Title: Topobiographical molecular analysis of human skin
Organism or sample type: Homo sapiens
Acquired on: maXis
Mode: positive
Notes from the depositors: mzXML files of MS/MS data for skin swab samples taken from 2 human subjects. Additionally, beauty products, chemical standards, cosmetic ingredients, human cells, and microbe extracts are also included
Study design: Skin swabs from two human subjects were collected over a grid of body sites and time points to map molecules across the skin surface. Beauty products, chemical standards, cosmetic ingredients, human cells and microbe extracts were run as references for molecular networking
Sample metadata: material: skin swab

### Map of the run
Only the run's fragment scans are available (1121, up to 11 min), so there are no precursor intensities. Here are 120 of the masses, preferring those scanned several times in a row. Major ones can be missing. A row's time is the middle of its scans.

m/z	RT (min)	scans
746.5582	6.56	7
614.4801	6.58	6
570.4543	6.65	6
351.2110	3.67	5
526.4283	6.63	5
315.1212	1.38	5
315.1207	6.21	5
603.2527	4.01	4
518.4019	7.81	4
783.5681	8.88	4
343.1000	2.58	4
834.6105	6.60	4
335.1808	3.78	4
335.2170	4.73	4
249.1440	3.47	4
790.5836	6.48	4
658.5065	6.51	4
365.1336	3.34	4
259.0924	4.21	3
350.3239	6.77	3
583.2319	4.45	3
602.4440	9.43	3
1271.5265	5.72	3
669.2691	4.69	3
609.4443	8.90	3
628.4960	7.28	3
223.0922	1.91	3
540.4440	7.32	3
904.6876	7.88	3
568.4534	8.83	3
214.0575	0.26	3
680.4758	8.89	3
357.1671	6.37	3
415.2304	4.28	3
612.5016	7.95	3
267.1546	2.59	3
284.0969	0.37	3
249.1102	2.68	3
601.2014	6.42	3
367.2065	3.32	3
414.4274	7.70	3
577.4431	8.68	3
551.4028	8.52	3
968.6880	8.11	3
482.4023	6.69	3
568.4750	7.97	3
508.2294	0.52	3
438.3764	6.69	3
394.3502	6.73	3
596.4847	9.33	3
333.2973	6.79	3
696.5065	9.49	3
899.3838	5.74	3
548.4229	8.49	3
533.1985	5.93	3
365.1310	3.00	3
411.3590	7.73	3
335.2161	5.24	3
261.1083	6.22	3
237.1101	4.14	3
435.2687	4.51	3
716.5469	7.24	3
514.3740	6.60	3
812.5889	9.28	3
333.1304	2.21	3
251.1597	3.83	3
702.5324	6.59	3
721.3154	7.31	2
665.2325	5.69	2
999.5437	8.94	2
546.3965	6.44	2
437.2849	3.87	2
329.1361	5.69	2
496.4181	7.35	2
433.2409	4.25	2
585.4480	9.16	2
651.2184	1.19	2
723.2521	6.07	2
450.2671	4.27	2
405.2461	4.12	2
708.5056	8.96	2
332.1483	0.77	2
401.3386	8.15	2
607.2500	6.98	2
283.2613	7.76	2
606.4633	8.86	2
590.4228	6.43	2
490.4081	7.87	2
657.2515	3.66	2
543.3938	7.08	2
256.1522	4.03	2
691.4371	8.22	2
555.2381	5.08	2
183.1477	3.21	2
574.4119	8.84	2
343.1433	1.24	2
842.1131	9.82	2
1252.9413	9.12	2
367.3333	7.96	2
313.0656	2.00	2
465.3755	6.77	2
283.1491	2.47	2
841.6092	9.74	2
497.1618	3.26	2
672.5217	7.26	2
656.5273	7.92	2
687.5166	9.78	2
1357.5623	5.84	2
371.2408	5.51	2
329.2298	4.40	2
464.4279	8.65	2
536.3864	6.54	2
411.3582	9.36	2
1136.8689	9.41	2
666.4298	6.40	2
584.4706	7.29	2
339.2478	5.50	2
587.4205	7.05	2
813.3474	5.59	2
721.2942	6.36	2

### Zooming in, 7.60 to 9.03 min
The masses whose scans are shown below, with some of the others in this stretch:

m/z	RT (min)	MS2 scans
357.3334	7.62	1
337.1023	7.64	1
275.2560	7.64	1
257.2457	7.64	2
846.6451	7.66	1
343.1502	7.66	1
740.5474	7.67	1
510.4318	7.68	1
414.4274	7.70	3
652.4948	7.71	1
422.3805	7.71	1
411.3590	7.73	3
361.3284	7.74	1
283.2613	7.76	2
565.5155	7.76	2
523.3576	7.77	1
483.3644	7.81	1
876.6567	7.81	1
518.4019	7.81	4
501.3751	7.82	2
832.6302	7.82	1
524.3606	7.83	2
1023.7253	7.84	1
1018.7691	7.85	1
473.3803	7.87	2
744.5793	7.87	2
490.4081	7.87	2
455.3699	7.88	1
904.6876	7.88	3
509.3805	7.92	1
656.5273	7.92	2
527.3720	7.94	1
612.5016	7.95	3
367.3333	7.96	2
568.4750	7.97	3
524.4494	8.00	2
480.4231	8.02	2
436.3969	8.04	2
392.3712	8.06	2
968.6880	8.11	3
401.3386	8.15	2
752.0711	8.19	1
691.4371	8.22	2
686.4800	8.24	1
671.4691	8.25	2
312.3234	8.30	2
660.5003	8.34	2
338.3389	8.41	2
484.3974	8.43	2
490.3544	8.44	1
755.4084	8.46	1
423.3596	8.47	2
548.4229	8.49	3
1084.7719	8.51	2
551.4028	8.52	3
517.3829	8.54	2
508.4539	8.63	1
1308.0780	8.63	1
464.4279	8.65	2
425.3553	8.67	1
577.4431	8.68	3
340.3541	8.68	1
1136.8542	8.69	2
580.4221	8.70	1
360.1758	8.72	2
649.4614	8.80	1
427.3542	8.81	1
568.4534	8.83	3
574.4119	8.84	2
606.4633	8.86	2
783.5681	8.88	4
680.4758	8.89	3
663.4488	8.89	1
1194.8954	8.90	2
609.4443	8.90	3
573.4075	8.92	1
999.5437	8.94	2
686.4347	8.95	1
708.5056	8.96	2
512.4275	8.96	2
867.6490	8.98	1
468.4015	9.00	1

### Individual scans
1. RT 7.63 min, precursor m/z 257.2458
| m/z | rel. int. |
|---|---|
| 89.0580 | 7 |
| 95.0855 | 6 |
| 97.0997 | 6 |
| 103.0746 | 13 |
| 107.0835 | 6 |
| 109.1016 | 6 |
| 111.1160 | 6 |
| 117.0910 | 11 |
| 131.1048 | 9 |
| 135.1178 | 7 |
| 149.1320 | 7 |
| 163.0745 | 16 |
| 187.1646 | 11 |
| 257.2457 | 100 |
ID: Best ion formula, uncertain: C16H33O2+. This scan alone may not settle the call.
Fragment ions: m/z 95.0855 C7H11+; m/z 97.0997 C7H13+; m/z 103.0746 C5H11O2+; m/z 107.0835 C8H11+; m/z 109.1016 C8H13+; m/z 111.1160 C8H15+; m/z 117.0910 C6H13O2+; m/z 131.1048 C7H15O2+; m/z 135.1178 C10H15+; m/z 257.2457 precursor

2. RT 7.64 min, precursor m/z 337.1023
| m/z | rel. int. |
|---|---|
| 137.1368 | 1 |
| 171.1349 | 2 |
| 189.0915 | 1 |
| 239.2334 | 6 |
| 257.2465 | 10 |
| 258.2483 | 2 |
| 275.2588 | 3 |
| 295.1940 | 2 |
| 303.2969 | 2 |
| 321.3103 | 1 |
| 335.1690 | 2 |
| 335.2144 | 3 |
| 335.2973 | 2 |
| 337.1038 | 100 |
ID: Best ion formula, uncertain: C18H18NaO5+. This ion alone may not settle the call.

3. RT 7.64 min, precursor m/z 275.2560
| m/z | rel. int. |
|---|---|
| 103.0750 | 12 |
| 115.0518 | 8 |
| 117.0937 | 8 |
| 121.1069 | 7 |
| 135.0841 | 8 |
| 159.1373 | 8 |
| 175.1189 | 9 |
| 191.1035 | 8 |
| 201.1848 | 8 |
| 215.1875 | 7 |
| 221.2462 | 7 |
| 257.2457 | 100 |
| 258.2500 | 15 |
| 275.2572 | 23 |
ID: Ion C16H35O3+, likely [M+H]+ of C16H34O3; structure open. This scan alone may not settle the call.
Fragment ions: m/z 103.0750 C5H11O2+; m/z 159.1373 C9H19O2+; m/z 201.1848 C12H25O2+; m/z 257.2457 C16H33O2+; m/z 275.2572 precursor

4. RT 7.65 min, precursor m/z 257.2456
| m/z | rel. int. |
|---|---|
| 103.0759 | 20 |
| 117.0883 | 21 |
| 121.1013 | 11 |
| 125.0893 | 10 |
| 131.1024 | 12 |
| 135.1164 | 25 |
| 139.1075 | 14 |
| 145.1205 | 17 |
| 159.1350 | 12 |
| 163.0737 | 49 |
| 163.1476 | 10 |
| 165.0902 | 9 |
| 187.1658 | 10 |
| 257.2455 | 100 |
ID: Best ion formula, uncertain: C16H33O2+. This scan alone may not settle the call.

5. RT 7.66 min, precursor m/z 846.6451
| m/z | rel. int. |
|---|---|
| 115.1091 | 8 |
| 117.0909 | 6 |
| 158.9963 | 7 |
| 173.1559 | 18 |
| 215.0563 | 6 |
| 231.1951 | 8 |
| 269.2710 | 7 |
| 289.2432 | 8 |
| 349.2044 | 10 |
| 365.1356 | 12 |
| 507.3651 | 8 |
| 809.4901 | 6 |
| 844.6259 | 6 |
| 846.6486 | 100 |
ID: Best ion formula, uncertain: C43H92NO14+. This scan alone may not settle the call.

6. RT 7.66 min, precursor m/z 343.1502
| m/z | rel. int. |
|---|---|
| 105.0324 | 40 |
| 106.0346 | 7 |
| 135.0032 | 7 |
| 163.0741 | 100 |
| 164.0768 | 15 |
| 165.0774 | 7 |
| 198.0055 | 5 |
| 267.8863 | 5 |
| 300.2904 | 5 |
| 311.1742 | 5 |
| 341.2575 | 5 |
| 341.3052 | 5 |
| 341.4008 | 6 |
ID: Tentatively Di(propylene glycol) dibenzoate, CC(COCC(C)OC(=O)c1ccccc1)OC(=O)c1ccccc1 (C20H22O5, [M+H]+). This scan alone may not settle the call.
Fragment ions: m/z 105.0324 C7H5O+; m/z 163.0741 C10H11O2+
Candidates for C20H22O5 [M+H]+, with the chance of each: 58% Di(propylene glycol) dibenzoate, CC(COCC(C)OC(=O)c1ccccc1)OC(=O)c1ccccc1; 7% 2-(2-benzoyloxypropoxy)propyl benzoate, CC(COC(=O)c1ccccc1)OCC(C)OC(=O)c1ccccc1; 6% 3-(3-benzoyloxypropoxy)propyl benzoate, O=C(OCCCOCCCOC(=O)c1ccccc1)c1ccccc1; 6% 2-(1-benzoyloxypropan-2-yloxy)propyl benzoate, CC(COC(=O)c1ccccc1)OC(C)COC(=O)c1ccccc1; 23% other

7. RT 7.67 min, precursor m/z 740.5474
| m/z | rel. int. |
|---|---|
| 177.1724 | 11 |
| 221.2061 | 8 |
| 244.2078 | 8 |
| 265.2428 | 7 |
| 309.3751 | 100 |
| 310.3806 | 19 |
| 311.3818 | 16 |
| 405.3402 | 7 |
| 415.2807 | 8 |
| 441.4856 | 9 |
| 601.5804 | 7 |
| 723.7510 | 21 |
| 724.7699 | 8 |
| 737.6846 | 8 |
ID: Best ion formula, uncertain: C38H78NO12+. This scan alone may not settle the call. Much of the strong signal is not assigned to this ion.

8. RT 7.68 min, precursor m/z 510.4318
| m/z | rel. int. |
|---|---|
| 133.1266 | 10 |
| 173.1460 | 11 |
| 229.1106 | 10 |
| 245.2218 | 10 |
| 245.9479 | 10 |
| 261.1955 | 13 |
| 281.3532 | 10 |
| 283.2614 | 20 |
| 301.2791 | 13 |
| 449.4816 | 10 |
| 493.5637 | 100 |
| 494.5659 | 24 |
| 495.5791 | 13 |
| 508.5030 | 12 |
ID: Best ion formula, uncertain: C27H60NO7+. This scan alone may not settle the call.

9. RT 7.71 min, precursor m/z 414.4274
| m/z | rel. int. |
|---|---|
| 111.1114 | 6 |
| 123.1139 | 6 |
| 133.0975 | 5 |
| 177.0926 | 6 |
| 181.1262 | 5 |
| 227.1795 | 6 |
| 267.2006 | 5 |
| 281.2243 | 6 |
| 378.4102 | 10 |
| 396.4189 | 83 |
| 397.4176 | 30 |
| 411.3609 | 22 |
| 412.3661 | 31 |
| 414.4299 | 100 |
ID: Best ion formula, uncertain: C26H56NO2+. This scan alone may not settle the call.
Fragment ions: m/z 378.4102 C26H52N+; m/z 396.4189 C26H54NO+; m/z 414.4299 precursor

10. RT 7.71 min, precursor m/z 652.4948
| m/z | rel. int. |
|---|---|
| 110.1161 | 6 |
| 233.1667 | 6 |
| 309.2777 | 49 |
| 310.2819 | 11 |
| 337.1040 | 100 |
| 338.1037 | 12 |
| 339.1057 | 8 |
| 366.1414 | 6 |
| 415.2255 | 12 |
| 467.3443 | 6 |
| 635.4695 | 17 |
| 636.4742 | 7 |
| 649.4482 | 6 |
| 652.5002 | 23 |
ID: The ion is C34H70NO10+. This scan alone may not settle the call.

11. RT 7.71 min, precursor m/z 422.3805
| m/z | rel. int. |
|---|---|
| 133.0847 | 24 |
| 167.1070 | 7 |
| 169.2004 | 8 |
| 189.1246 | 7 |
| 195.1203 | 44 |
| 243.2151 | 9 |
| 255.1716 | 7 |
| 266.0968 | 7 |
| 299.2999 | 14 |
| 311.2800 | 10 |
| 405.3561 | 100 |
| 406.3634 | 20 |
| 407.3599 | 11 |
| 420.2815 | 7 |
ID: Best ion formula, uncertain: C23H52NO5+. This scan alone may not settle the call.
Fragment ions: m/z 167.1070 C10H15O2+; m/z 195.1203 C8H19O5+; m/z 405.3561 C23H49O5+
Candidates for C23H48O5 [M+NH4]+, with the chance of each: 24% 2-[2-[2-(2-pentadecoxyethoxy)ethoxy]ethoxy]ethanol, CCCCCCCCCCCCCCCOCCOCCOCCOCCO; 76% other

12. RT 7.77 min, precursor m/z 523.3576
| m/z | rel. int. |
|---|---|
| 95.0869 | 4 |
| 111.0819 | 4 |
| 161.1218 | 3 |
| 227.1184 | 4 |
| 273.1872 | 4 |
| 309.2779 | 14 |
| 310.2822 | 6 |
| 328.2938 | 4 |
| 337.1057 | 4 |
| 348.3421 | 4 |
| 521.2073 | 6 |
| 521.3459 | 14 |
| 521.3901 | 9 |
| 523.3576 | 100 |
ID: The ion is C28H52NaO7+. This ion alone may not settle the call.

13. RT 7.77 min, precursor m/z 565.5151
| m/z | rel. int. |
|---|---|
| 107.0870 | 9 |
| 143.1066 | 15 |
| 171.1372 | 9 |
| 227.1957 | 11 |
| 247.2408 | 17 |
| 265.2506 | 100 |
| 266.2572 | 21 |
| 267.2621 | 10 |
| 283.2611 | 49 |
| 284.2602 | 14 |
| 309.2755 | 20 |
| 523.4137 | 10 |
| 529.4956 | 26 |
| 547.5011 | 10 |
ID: Best ion formula, uncertain: C36H69O4+. This scan alone may not settle the call.
Fragment ions: m/z 143.1066 C8H15O2+; m/z 171.1372 C10H19O2+; m/z 247.2408 C18H31+; m/z 265.2506 C18H33O+; m/z 283.2611 C18H35O2+; m/z 309.2755 C20H37O2+; m/z 529.4956 C36H65O2+; m/z 547.5011 C36H67O3+

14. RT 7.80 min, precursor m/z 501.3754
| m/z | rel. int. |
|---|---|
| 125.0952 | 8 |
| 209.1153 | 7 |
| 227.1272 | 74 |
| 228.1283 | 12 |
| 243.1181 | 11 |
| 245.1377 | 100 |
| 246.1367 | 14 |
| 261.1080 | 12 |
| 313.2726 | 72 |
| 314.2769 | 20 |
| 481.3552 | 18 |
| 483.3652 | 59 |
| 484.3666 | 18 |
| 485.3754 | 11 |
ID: Best ion formula, uncertain: C28H53O7+.
Fragment ions: m/z 125.0952 C8H13O+; m/z 209.1153 C12H17O3+; m/z 227.1272 C12H19O4+; m/z 245.1377 C12H21O5+; m/z 313.2726 C19H37O3+; m/z 483.3652 C28H51O6+

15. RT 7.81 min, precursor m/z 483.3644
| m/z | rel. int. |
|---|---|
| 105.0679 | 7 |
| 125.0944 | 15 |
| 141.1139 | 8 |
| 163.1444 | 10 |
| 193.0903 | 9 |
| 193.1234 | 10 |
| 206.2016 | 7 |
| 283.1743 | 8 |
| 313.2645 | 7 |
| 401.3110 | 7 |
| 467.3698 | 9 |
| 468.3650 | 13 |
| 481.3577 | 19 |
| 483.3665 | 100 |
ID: The ion is C28H51O6+. May be an in-source fragment.

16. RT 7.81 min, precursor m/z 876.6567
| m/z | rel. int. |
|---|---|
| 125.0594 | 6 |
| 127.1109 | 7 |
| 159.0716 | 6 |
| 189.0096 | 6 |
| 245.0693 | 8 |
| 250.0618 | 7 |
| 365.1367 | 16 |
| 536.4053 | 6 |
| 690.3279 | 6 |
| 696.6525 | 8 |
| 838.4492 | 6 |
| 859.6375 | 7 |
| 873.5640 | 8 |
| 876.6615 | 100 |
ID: The ion is C44H94NO15+. This scan alone may not settle the call.

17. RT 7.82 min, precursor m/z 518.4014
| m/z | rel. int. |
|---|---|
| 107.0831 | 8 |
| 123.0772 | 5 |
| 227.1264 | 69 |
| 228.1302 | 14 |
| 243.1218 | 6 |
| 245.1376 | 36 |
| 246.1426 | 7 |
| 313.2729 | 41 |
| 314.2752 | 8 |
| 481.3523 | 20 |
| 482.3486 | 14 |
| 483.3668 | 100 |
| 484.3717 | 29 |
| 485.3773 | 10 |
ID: Best ion formula, uncertain: C28H56NO7+.
Fragment ions: m/z 107.0831 C8H11+; m/z 227.1264 C12H19O4+; m/z 243.1218 C12H19O5+; m/z 245.1376 C12H21O5+; m/z 313.2729 C19H37O3+; m/z 483.3668 C28H51O6+

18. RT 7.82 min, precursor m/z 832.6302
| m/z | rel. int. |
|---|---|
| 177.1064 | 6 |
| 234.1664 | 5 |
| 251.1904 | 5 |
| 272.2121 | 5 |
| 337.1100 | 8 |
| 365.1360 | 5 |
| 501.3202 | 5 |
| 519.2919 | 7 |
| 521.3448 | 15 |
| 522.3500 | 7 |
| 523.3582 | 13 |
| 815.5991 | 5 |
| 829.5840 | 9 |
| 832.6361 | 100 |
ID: The ion is C42H90NO14+. This scan alone may not settle the call.

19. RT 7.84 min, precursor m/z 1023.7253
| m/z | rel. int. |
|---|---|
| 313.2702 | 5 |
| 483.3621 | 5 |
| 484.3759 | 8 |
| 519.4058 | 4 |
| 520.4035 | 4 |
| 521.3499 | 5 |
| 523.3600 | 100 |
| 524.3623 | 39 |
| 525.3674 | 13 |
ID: Best ion formula, uncertain: C56H104NaO14+. Much of the strong signal is not assigned to this ion.

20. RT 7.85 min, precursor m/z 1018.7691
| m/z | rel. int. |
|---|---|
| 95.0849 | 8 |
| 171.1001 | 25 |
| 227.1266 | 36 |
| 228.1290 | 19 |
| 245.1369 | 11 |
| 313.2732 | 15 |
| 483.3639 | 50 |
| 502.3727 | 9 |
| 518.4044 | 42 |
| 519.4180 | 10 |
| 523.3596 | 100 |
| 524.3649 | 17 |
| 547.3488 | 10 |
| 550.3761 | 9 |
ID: The ion is C56H108NO14+. Class: Glycerolipids. This ion alone may not settle the call.
Fragment ions: m/z 95.0849 C7H11+; m/z 171.1001 C9H15O3+; m/z 227.1266 C12H19O4+; m/z 245.1369 C12H21O5+; m/z 313.2732 C19H37O3+; m/z 502.3727 C27H52NO7+; m/z 518.4044 C28H56NO7+

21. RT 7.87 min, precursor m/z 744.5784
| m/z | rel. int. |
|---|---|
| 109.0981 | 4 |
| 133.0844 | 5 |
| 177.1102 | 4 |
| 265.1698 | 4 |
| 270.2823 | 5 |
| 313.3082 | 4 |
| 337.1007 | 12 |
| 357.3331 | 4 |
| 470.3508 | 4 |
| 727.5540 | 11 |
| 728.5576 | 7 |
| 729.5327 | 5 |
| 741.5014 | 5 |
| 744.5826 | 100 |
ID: Best ion formula, uncertain: C38H82NO12+. This scan alone may not settle the call.

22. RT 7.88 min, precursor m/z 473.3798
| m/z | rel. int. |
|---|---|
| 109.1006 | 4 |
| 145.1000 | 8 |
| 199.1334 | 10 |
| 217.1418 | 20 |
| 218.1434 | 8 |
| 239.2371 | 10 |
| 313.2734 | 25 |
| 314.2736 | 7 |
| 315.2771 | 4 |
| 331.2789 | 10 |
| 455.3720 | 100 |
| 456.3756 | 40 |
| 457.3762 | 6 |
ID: Best ion formula, uncertain: C27H53O6+.
Fragment ions: m/z 109.1006 C8H13+; m/z 145.1000 C11H13+; m/z 199.1334 C11H19O3+; m/z 217.1418 C11H21O4+; m/z 239.2371 C16H31O+; m/z 313.2734 C19H37O3+; m/z 331.2789 C19H39O4+; m/z 455.3720 C27H51O5+

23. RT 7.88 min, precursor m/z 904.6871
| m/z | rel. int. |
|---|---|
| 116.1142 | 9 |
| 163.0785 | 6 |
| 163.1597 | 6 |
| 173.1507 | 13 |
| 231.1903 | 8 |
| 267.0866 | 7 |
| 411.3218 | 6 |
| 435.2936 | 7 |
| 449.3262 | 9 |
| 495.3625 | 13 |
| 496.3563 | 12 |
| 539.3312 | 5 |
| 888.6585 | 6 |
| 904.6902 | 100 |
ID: Best ion formula, uncertain: C46H98NO15+. This ion alone may not settle the call.
Fragment ions: m/z 173.1507 C10H21O2+; m/z 267.0866 C13H15O6+; m/z 411.3218 C28H43O2+; m/z 435.2936 C22H43O8+; m/z 449.3262 C27H45O5+; m/z 888.6585 C45H94NO15+; m/z 904.6902 precursor

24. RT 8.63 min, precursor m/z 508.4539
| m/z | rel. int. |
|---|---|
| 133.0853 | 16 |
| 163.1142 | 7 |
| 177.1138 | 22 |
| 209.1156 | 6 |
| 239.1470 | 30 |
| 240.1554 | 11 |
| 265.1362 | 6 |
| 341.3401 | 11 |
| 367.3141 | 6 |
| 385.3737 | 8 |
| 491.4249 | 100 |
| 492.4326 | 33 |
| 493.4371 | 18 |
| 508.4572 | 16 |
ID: Ion C28H62NO6+, likely [M+NH4]+ of C28H58O6; structure open. Class: Organooxygen compounds. This scan alone may not settle the call.
Fragment ions: m/z 239.1470 C10H23O6+; m/z 491.4249 C28H59O6+; m/z 508.4572 precursor
Candidates for C28H58O6 [M+NH4]+, with the chance of each: 36% 2-[2-[2-[2-(2-octadecoxyethoxy)ethoxy]ethoxy]ethoxy]ethanol, CCCCCCCCCCCCCCCCCCOCCOCCOCCOCCOCCO; 64% other

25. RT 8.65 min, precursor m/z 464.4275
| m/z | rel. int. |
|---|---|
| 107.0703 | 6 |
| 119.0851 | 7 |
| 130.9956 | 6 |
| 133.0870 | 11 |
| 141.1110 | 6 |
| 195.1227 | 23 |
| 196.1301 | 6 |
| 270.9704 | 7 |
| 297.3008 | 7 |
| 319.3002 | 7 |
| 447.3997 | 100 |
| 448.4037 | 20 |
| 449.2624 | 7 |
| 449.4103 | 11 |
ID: [M+NH4]+ of C26H54O5; a weak lead is 2-[2-[2-(2-octadecoxyethoxy)ethoxy]ethoxy]ethanol, CCCCCCCCCCCCCCCCCCOCCOCCOCCOCCO or something close to it.
Fragment ions: m/z 107.0703 C4H11O3+; m/z 119.0851 C9H11+; m/z 195.1227 C8H19O5+; m/z 447.3997 C26H55O5+

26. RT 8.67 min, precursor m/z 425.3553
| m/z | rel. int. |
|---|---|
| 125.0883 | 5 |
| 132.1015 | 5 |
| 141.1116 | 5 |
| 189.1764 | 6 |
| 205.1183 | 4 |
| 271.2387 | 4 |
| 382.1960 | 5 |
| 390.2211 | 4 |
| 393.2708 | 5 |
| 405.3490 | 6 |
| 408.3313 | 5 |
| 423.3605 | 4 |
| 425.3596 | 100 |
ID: Best ion formula, uncertain: C24H50NaO4+. This ion alone may not settle the call.

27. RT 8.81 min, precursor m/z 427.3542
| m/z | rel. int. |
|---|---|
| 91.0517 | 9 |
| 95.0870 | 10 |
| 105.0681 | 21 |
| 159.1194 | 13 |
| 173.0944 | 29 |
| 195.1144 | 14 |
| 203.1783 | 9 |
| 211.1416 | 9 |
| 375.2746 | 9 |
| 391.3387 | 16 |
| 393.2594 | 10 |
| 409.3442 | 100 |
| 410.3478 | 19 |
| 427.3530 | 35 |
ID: Best ion formula, uncertain: C29H47O2+.
Fragment ions: m/z 95.0870 C7H11+; m/z 105.0681 C8H9+; m/z 173.0944 C12H13O+; m/z 195.1144 C15H15+; m/z 203.1783 C15H23+; m/z 409.3442 C29H45O+; m/z 427.3530 precursor

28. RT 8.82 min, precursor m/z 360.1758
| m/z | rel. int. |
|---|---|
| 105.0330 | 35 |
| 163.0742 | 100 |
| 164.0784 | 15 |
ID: [M+NH4]+ of C20H22O5; probably Di(propylene glycol) dibenzoate, CC(COCC(C)OC(=O)c1ccccc1)OC(=O)c1ccccc1 or a near isomer. Class: Benzene and substituted derivatives.
Fragment ions: m/z 105.0330 C7H5O+; m/z 163.0742 C10H11O2+
Candidates for C20H22O5 [M+NH4]+, with the chance of each: 34% Di(propylene glycol) dibenzoate, CC(COCC(C)OC(=O)c1ccccc1)OC(=O)c1ccccc1; 14% 2-(2-benzoyloxypropoxy)propyl benzoate, CC(COC(=O)c1ccccc1)OCC(C)OC(=O)c1ccccc1; 6% 2-(1-benzoyloxypropan-2-yloxy)propyl benzoate, CC(COC(=O)c1ccccc1)OC(C)COC(=O)c1ccccc1; 4% 3-(3-benzoyloxypropoxy)propyl benzoate, O=C(OCCCOCCCOC(=O)c1ccccc1)c1ccccc1; 42% other

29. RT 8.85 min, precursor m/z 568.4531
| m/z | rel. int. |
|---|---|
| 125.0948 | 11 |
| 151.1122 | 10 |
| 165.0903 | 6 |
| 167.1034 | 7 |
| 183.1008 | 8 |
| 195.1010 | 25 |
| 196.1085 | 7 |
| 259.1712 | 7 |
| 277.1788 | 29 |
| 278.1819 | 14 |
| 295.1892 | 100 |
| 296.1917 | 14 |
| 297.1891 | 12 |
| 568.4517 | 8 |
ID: Ion C33H62NO6+, likely [M+NH4]+ of C33H58O6; structure open. This scan alone may not settle the call.
Fragment ions: m/z 125.0948 C8H13O+; m/z 151.1122 C10H15O+; m/z 165.0903 C10H13O2+; m/z 183.1008 C10H15O3+; m/z 195.1010 C11H15O3+; m/z 277.1788 C17H25O3+; m/z 295.1892 C17H27O4+; m/z 568.4517 precursor

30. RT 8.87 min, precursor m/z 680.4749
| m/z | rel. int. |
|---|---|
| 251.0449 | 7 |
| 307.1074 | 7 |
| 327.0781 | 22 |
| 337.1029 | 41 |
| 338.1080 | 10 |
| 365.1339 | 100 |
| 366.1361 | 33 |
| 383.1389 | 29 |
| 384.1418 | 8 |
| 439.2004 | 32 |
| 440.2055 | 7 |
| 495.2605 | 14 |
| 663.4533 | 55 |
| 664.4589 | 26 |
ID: Best ion formula, uncertain: C42H67NO4P+. This scan alone may not settle the call.

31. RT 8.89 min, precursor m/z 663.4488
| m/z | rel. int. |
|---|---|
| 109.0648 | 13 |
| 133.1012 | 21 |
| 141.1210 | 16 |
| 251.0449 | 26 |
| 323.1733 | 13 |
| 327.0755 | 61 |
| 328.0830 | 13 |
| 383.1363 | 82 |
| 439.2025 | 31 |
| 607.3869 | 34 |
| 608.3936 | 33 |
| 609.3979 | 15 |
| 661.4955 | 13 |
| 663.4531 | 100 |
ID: Best ion formula, uncertain: C42H64O4P+. This scan alone may not settle the call.
Fragment ions: m/z 109.0648 C7H9O+; m/z 133.1012 C10H13+; m/z 323.1733 C18H28O3P+; m/z 383.1363 C22H24O4P+; m/z 439.2025 C26H32O4P+; m/z 607.3869 C38H56O4P+; m/z 663.4531 precursor

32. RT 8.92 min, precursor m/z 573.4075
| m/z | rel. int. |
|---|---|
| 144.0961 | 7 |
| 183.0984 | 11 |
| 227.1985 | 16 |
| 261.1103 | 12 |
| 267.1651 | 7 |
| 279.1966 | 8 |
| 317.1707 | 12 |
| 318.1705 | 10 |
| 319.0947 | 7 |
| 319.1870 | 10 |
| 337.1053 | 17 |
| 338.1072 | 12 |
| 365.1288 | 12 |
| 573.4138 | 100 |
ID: Best ion formula, uncertain: C33H58NaO6+. This ion alone may not settle the call.

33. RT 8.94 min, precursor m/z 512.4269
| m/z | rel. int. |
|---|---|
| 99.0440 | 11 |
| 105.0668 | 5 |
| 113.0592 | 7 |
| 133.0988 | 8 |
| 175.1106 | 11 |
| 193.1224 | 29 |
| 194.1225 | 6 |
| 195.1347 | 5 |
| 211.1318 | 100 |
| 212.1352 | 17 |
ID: Best ion formula, uncertain: C30H58NO5+.
Fragment ions: m/z 99.0440 C5H7O2+; m/z 113.0592 C6H9O2+; m/z 133.0988 C10H13+; m/z 175.1106 C12H15O+; m/z 193.1224 C12H17O2+; m/z 195.1347 C12H19O2+; m/z 211.1318 C12H19O3+

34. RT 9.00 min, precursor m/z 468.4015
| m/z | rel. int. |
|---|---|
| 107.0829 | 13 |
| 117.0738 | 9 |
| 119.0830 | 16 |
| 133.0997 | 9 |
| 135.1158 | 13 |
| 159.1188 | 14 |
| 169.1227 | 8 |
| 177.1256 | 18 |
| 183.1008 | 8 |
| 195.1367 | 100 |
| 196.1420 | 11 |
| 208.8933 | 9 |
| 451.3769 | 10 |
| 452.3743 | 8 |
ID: Best ion formula, uncertain: C28H54NO4+.
Fragment ions: m/z 133.0997 C10H13+; m/z 135.1158 C10H15+; m/z 169.1227 C10H17O2+; m/z 177.1256 C12H17O+; m/z 183.1008 C10H15O3+; m/z 195.1367 C12H19O2+; m/z 451.3769 C28H51O4+; m/z 452.3743 C27H50NO4+

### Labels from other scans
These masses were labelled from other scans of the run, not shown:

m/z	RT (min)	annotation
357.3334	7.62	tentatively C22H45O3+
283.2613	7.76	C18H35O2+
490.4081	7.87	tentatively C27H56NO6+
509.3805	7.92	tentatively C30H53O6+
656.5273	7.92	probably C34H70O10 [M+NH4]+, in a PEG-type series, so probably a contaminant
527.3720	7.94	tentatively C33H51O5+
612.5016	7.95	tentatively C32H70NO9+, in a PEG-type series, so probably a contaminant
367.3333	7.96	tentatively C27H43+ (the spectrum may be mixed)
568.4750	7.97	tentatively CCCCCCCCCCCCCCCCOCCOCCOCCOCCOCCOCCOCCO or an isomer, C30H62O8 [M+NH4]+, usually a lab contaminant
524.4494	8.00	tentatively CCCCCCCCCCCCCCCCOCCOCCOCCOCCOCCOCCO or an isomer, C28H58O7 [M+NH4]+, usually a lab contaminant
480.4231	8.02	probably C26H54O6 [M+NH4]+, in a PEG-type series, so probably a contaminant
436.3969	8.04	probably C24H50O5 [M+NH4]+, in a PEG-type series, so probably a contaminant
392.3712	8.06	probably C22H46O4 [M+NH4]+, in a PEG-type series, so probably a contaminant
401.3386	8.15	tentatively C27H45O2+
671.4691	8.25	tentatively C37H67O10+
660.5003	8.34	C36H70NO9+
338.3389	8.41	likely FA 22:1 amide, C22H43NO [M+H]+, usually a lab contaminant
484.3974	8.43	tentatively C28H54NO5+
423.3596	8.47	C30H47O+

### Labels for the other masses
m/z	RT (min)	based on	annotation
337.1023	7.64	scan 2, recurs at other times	tentatively C18H18NaO5+ (perhaps background, or a peak's tail)
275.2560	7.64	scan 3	probably C16H34O3 [M+H]+
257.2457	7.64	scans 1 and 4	tentatively C16H33O2+
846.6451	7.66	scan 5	tentatively C43H92NO14+
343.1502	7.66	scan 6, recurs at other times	tentatively Di(propylene glycol) dibenzoate, C20H22O5 [M+H]+, usually a lab contaminant (perhaps background, or a peak's tail)
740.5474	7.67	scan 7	tentatively C38H78NO12+ (the spectrum may be mixed)
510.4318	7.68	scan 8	tentatively C27H60NO7+
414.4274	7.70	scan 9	tentatively C26H56NO2+
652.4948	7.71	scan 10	probably C34H70NO10+
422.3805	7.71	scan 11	tentatively C23H52NO5+
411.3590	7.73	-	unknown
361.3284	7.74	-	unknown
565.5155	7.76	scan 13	tentatively C36H69O4+
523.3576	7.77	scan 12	probably C28H52NaO7+
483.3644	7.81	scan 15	probably C28H51O6+
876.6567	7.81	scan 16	probably C44H94NO15+
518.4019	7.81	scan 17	tentatively C28H56NO7+
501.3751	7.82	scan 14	tentatively C28H53O7+
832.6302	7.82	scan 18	probably C42H90NO14+
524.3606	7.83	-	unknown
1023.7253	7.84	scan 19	tentatively C56H104NaO14+ (the spectrum may be mixed)
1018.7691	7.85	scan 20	probably C56H108NO14+
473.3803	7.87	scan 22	tentatively C27H53O6+
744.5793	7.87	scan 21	tentatively C38H82NO12+, in a PEG-type series, so probably a contaminant
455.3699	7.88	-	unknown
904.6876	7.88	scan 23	tentatively C46H98NO15+
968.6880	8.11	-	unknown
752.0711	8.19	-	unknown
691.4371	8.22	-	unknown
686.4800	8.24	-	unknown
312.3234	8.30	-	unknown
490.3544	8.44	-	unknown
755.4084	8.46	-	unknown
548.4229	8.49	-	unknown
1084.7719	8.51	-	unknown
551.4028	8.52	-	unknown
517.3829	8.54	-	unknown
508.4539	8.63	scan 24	probably C28H58O6 [M+NH4]+
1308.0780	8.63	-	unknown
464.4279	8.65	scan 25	tentatively 2-[2-[2-(2-octadecoxyethoxy)ethoxy]ethoxy]ethanol or an isomer, C26H54O5 [M+NH4]+, usually a lab contaminant
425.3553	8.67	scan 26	tentatively C24H50NaO4+
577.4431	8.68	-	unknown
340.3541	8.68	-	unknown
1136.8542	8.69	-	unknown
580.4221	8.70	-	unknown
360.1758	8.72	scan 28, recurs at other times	likely Di(propylene glycol) dibenzoate or an isomer, C20H22O5 [M+NH4]+, usually a lab contaminant (perhaps background, or a peak's tail)
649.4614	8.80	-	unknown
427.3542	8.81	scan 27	tentatively C29H47O2+
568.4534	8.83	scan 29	probably C33H58O6 [M+NH4]+
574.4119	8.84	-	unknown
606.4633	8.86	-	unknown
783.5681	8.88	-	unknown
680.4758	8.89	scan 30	tentatively C42H67NO4P+
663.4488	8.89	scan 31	tentatively C42H64O4P+
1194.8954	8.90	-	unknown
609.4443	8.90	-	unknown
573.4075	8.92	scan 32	tentatively C33H58NaO6+
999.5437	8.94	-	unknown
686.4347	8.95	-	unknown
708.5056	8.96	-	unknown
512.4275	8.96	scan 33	tentatively C30H58NO5+
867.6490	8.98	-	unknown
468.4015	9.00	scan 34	tentatively C28H54NO4+